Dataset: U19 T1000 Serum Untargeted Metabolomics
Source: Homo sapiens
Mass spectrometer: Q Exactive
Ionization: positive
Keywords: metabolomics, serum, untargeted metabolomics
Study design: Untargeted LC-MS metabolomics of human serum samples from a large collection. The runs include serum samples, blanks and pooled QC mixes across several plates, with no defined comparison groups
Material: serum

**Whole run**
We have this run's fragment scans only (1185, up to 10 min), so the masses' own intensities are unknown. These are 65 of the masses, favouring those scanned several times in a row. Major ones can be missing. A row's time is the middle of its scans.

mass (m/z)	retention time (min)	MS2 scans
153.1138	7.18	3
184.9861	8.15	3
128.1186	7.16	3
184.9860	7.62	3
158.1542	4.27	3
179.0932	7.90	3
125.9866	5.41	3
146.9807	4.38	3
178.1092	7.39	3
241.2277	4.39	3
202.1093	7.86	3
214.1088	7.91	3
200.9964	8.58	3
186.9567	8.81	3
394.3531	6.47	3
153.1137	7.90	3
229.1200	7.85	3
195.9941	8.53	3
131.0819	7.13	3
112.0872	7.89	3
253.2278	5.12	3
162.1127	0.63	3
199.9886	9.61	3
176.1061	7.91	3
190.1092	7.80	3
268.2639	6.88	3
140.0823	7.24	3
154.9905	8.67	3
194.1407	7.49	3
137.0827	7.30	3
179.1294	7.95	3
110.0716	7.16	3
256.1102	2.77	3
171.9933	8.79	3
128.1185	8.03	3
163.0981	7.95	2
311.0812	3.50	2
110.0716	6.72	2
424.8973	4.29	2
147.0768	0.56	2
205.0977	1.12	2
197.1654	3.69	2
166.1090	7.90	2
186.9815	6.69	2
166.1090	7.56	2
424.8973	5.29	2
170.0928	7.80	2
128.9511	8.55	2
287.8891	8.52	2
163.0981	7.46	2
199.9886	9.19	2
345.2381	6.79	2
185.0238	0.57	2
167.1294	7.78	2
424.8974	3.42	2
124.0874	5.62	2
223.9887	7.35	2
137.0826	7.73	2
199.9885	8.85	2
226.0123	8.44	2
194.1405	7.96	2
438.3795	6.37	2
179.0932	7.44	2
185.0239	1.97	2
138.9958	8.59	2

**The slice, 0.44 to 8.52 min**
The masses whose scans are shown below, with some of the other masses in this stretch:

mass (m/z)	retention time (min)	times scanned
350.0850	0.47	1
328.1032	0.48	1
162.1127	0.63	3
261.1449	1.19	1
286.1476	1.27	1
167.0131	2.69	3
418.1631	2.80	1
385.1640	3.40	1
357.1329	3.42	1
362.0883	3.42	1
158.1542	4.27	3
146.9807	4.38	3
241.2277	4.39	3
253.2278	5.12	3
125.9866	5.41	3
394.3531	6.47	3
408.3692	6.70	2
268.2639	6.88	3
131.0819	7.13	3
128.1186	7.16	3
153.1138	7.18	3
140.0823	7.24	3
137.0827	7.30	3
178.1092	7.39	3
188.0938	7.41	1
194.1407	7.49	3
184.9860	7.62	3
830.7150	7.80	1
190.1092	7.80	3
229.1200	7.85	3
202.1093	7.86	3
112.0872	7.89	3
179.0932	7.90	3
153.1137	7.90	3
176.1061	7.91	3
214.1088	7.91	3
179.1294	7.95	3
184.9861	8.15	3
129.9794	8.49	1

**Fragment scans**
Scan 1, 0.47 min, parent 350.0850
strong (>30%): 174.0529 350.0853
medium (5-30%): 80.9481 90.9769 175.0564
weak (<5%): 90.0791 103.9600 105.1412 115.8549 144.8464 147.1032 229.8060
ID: [M+Na]+ of C14H17NO8; probably Acetaminophen glucuronide, CC(=O)Nc1ccc(OC2OC(C(=O)O)C(O)C(O)C2O)cc1 or a near isomer. Confidence 0.83. Class: Organooxygen compounds. This scan alone may not settle the call.
Fragment ions: 174.0529 C8H9NNaO2+ | 350.0853 C14H17NNaO8+ (precursor)

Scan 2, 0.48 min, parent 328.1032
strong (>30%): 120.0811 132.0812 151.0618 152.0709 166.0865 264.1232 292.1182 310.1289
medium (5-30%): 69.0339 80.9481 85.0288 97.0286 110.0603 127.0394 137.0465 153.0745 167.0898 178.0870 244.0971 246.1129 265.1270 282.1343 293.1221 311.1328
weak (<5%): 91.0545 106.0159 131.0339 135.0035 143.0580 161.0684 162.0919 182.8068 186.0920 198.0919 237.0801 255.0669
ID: Appears at about the same time as scan 1, and the two masses fit one molecule, C14H17NO8, as [M+Na]+ there and [M+H]+ here. Tentatively Acetaminophen glucuronide, CC(=O)Nc1ccc(OC2OC(C(=O)O)C(O)C(O)C2O)cc1 or a related isomer (C14H17NO8, [M+H]+). Confidence 0.58.
Fragment ions: 69.0339 C4H5O+ | 85.0288 C4H5O2+ | 91.0545 C7H7+ | 97.0286 C5H5O2+ | 110.0603 C6H8NO+ | 120.0811 C8H10N+ | 127.0394 C6H7O3+ | 131.0339 C5H7O4+ | 132.0812 C9H10N+ | 152.0709 C8H10NO2+ | 166.0865 C9H12NO2+ | 178.0870 C10H12NO2+ | 186.0920 C12H12NO+ | 198.0919 C13H12NO+

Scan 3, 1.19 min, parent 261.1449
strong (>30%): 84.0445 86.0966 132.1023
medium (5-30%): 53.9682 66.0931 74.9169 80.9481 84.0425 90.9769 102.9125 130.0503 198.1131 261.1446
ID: Tentatively gamma-Glutamylleucine, CC(C)CC(NC(=O)CCC(N)C(=O)O)C(=O)O or a related isomer (C11H20N2O5, [M+H]+). Confidence 0.54. Class: Carboxylic acids and derivatives.
Fragment ions: 84.0445 C4H6NO+ | 86.0966 C5H12N+ | 130.0503 C5H8NO3+ | 132.1023 C6H14NO2+ | 198.1131 C10H16NO3+ | 261.1446 C11H21N2O5+ (precursor)

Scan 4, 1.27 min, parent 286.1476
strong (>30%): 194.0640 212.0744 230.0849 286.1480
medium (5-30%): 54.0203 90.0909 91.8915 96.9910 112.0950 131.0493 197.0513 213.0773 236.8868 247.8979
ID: C14H24NO3S+; most likely C14H23NO3S as [M+H]+. No structure assigned. Confidence 0.83.
Fragment ions: 90.0909 C4H12NO+ | 131.0493 C9H7O+ | 197.0513 C9H11NO2S+• | 212.0744 C10H14NO2S+ | 230.0849 C10H16NO3S+ | 286.1480 C14H24NO3S+ (precursor)

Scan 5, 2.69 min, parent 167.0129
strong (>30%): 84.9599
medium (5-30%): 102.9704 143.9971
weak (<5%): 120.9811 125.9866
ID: Likely calcium adduct ion: CaC5H7N2O2+. Confidence 0.89.

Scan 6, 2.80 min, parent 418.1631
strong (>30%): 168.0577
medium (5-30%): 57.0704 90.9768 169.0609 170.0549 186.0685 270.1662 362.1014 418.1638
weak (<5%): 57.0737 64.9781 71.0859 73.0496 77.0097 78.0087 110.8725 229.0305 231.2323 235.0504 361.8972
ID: [M+H]+ of C19H28ClNO7; probably CC(NC(C)(C)C)C(OC1OC(C(=O)O)C(O)C(O)C1O)c1cccc(Cl)c1 or a near isomer. Confidence 0.71. Class: Organooxygen compounds.
Fragment ions: 57.0704 C4H9+ | 64.9781 CH2ClO+ | 71.0859 C5H11+ | 168.0577 C9H11ClN+ | 186.0685 C9H13ClNO+ | 362.1014 C15H21ClNO7+ | 418.1638 C19H29ClNO7+ (precursor)

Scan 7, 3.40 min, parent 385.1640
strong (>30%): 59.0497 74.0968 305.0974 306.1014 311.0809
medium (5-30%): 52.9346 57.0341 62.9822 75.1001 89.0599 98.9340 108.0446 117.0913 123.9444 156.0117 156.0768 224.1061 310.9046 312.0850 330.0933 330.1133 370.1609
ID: Low-mass fragments fit 156.0768 C6H10N3O2+, 117.0913 C6H13O2+, 108.0446 C6H6NO+, 89.0599 C4H9O2+, 74.0968 C4H12N+, 59.0497 C3H7O+, 57.0341 C3H5O+.

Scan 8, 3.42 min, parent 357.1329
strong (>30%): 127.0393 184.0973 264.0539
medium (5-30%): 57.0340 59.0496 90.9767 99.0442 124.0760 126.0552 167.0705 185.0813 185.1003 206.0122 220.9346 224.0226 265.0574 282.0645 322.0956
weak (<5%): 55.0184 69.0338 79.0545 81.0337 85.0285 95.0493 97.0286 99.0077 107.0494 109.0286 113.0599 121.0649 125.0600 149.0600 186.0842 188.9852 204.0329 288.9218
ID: [M+NH4]+, C12H21NO8S, C12OC(C)(C)OC1COC1(COS(N)(=O)=O)OC(C)(C)OC21, topiramate [level 2] Regioisomers cannot be ruled out by MS2.
Fragment ions: 55.0184 C3H3O+ | 57.0340 C3H5O+ | 59.0496 C3H7O+ | 69.0338 C4H5O+ | 79.0545 C6H7+ | 81.0337 C5H5O+ | 85.0285 C4H5O2+ | 95.0493 C6H7O+ | 97.0286 C5H5O2+ | 99.0077 C4H3O3+ | 99.0442 C5H7O2+ | 107.0494 C7H7O+ | 109.0286 C6H5O2+ | 113.0599 C6H9O2+ | 121.0649 C8H9O+ | 124.0760 C7H10NO+ | 125.0600 C7H9O2+ | 126.0552 C6H8NO2+ | 127.0393 C6H7O3+ | 149.0600 C9H9O2+ | 167.0705 C9H11O3+ | 184.0973 C9H14NO3+ | 185.0813 C9H13O4+ | 188.9852 C6H5O5S+ | 224.0226 C6H10NO6S+ | 264.0539 C9H14NO6S+ | 282.0645 C9H16NO7S+ | 322.0956 C12H20NO7S+

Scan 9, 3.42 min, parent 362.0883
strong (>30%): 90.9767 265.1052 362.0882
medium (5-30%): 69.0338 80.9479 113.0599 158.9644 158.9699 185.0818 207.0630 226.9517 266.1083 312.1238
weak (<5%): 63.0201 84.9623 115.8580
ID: Comes out with scan 8, and together they fit one molecule, C12H21NO8S, as [M+NH4]+ there and [M+Na]+ here. Tentatively topiramate, CC1(C)OC2COC3(COS(N)(=O)=O)OC(C)(C)OC3C2O1 or a related isomer (C12H21NO8S, [M+Na]+).

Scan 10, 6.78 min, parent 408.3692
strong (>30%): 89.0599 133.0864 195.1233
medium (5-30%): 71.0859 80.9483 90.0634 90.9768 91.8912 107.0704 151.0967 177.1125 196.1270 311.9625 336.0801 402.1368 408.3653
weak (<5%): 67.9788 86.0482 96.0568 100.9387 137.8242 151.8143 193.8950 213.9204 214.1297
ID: Tentatively 2-[2-[2-(2-tetradecoxyethoxy)ethoxy]ethoxy]ethanol, CCCCCCCCCCCCCCOCCOCCOCCOCCO or a related isomer (C22H46O5, [M+NH4]+). Confidence 0.62. Class: Organooxygen compounds.
Fragment ions: 71.0859 C5H11+ | 107.0704 C4H11O3+ | 151.0967 C6H15O4+ | 195.1233 C8H19O5+ | 408.3653 C22H50NO5+ (precursor)

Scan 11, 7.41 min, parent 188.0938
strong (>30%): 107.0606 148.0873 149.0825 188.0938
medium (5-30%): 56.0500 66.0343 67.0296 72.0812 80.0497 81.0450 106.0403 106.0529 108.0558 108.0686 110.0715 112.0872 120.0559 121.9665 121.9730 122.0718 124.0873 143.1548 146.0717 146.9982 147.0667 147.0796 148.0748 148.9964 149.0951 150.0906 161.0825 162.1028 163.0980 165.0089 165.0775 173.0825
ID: Tentative composition C9H10N5+. This spectrum alone may not be enough to confirm it. Confidence 0.82.
Fragment ions: 56.0500 C3H6N+ | 66.0343 C4H4N+ | 67.0296 C3H3N2+ | 80.0497 C5H6N+ | 81.0450 C4H5N2+ | 106.0403 C5H4N3+ | 106.0529 C6H6N2+• | 107.0606 C6H7N2+ | 108.0558 C5H6N3+ | 110.0715 C5H8N3+ | 120.0559 C6H6N3+ | 122.0718 C6H8N3+ | 146.0717 C8H8N3+ | 147.0667 C7H7N4+ | 147.0796 C8H9N3+• | 148.0748 C7H8N4+• | 148.0873 C8H10N3+ | 149.0825 C7H9N4+ | 161.0825 C8H9N4+ | 188.0938 C9H10N5+ (precursor)

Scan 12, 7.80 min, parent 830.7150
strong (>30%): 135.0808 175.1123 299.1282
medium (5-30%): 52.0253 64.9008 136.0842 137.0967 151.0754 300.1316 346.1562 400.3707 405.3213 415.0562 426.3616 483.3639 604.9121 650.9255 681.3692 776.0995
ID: Low-mass fragments fit 137.0967 C9H13O+, 135.0808 C9H11O+.

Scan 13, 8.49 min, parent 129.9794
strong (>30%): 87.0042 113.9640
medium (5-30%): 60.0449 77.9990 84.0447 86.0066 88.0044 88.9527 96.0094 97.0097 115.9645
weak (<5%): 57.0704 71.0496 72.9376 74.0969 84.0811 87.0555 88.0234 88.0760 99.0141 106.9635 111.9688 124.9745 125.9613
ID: Not annotated.

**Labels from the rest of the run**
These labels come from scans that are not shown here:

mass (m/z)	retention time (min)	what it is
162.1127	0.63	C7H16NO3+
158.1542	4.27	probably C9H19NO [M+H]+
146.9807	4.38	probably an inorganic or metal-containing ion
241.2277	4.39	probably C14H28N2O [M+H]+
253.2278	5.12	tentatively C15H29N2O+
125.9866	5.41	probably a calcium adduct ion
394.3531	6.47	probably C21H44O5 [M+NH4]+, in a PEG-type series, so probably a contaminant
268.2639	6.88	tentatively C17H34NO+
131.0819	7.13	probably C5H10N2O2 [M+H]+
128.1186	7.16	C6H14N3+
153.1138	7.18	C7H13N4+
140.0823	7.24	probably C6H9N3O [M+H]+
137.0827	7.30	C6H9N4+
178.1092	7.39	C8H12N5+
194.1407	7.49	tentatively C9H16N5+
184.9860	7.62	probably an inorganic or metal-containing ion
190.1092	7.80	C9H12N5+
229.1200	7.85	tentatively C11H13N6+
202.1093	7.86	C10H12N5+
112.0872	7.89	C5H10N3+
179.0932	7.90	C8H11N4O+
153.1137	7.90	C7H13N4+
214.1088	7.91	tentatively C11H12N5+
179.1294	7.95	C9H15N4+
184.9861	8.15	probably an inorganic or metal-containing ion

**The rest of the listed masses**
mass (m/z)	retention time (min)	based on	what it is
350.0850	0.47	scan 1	likely Acetaminophen glucuronide or an isomer, C14H17NO8 [M+Na]+
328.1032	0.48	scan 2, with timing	probably [M+H]+ of the molecule that gives 350.0850 (likely Acetaminophen glucuronide or an isomer)
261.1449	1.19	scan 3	tentatively gamma-Glutamylleucine or an isomer, C11H20N2O5 [M+H]+
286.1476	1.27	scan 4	probably C14H23NO3S [M+H]+
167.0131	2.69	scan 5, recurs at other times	probably a calcium adduct ion (perhaps background, or a peak's tail)
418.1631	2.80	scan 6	likely CC(NC(C)(C)C)C(OC1OC(C(=O)O)C(O)C(O)C1O)c1cccc(Cl)c1 or an isomer, C19H28ClNO7 [M+H]+
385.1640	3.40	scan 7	no label
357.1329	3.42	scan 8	putatively topiramate or an isomer, C12H21NO8S [M+NH4]+
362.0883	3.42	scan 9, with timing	probably [M+Na]+ of the molecule that gives 357.1329 (putatively topiramate or an isomer)
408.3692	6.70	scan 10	tentatively 2-[2-[2-(2-tetradecoxyethoxy)ethoxy]ethoxy]ethanol or an isomer, C22H46O5 [M+NH4]+, usually a lab contaminant
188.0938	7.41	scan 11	tentatively C9H10N5+
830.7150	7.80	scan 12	no label
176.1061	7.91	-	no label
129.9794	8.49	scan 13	no label

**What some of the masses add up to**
- At 0.47 min, 2 masses probably come from one molecule, likely Acetaminophen glucuronide or an isomer (C14H17NO8): 350.0850 [M+Na]+ and 328.1032 [M+H]+.
- At 3.42 min, 2 masses probably come from one molecule, putatively topiramate or an isomer (C12H21NO8S): 357.1329 [M+NH4]+ and 362.0883 [M+Na]+.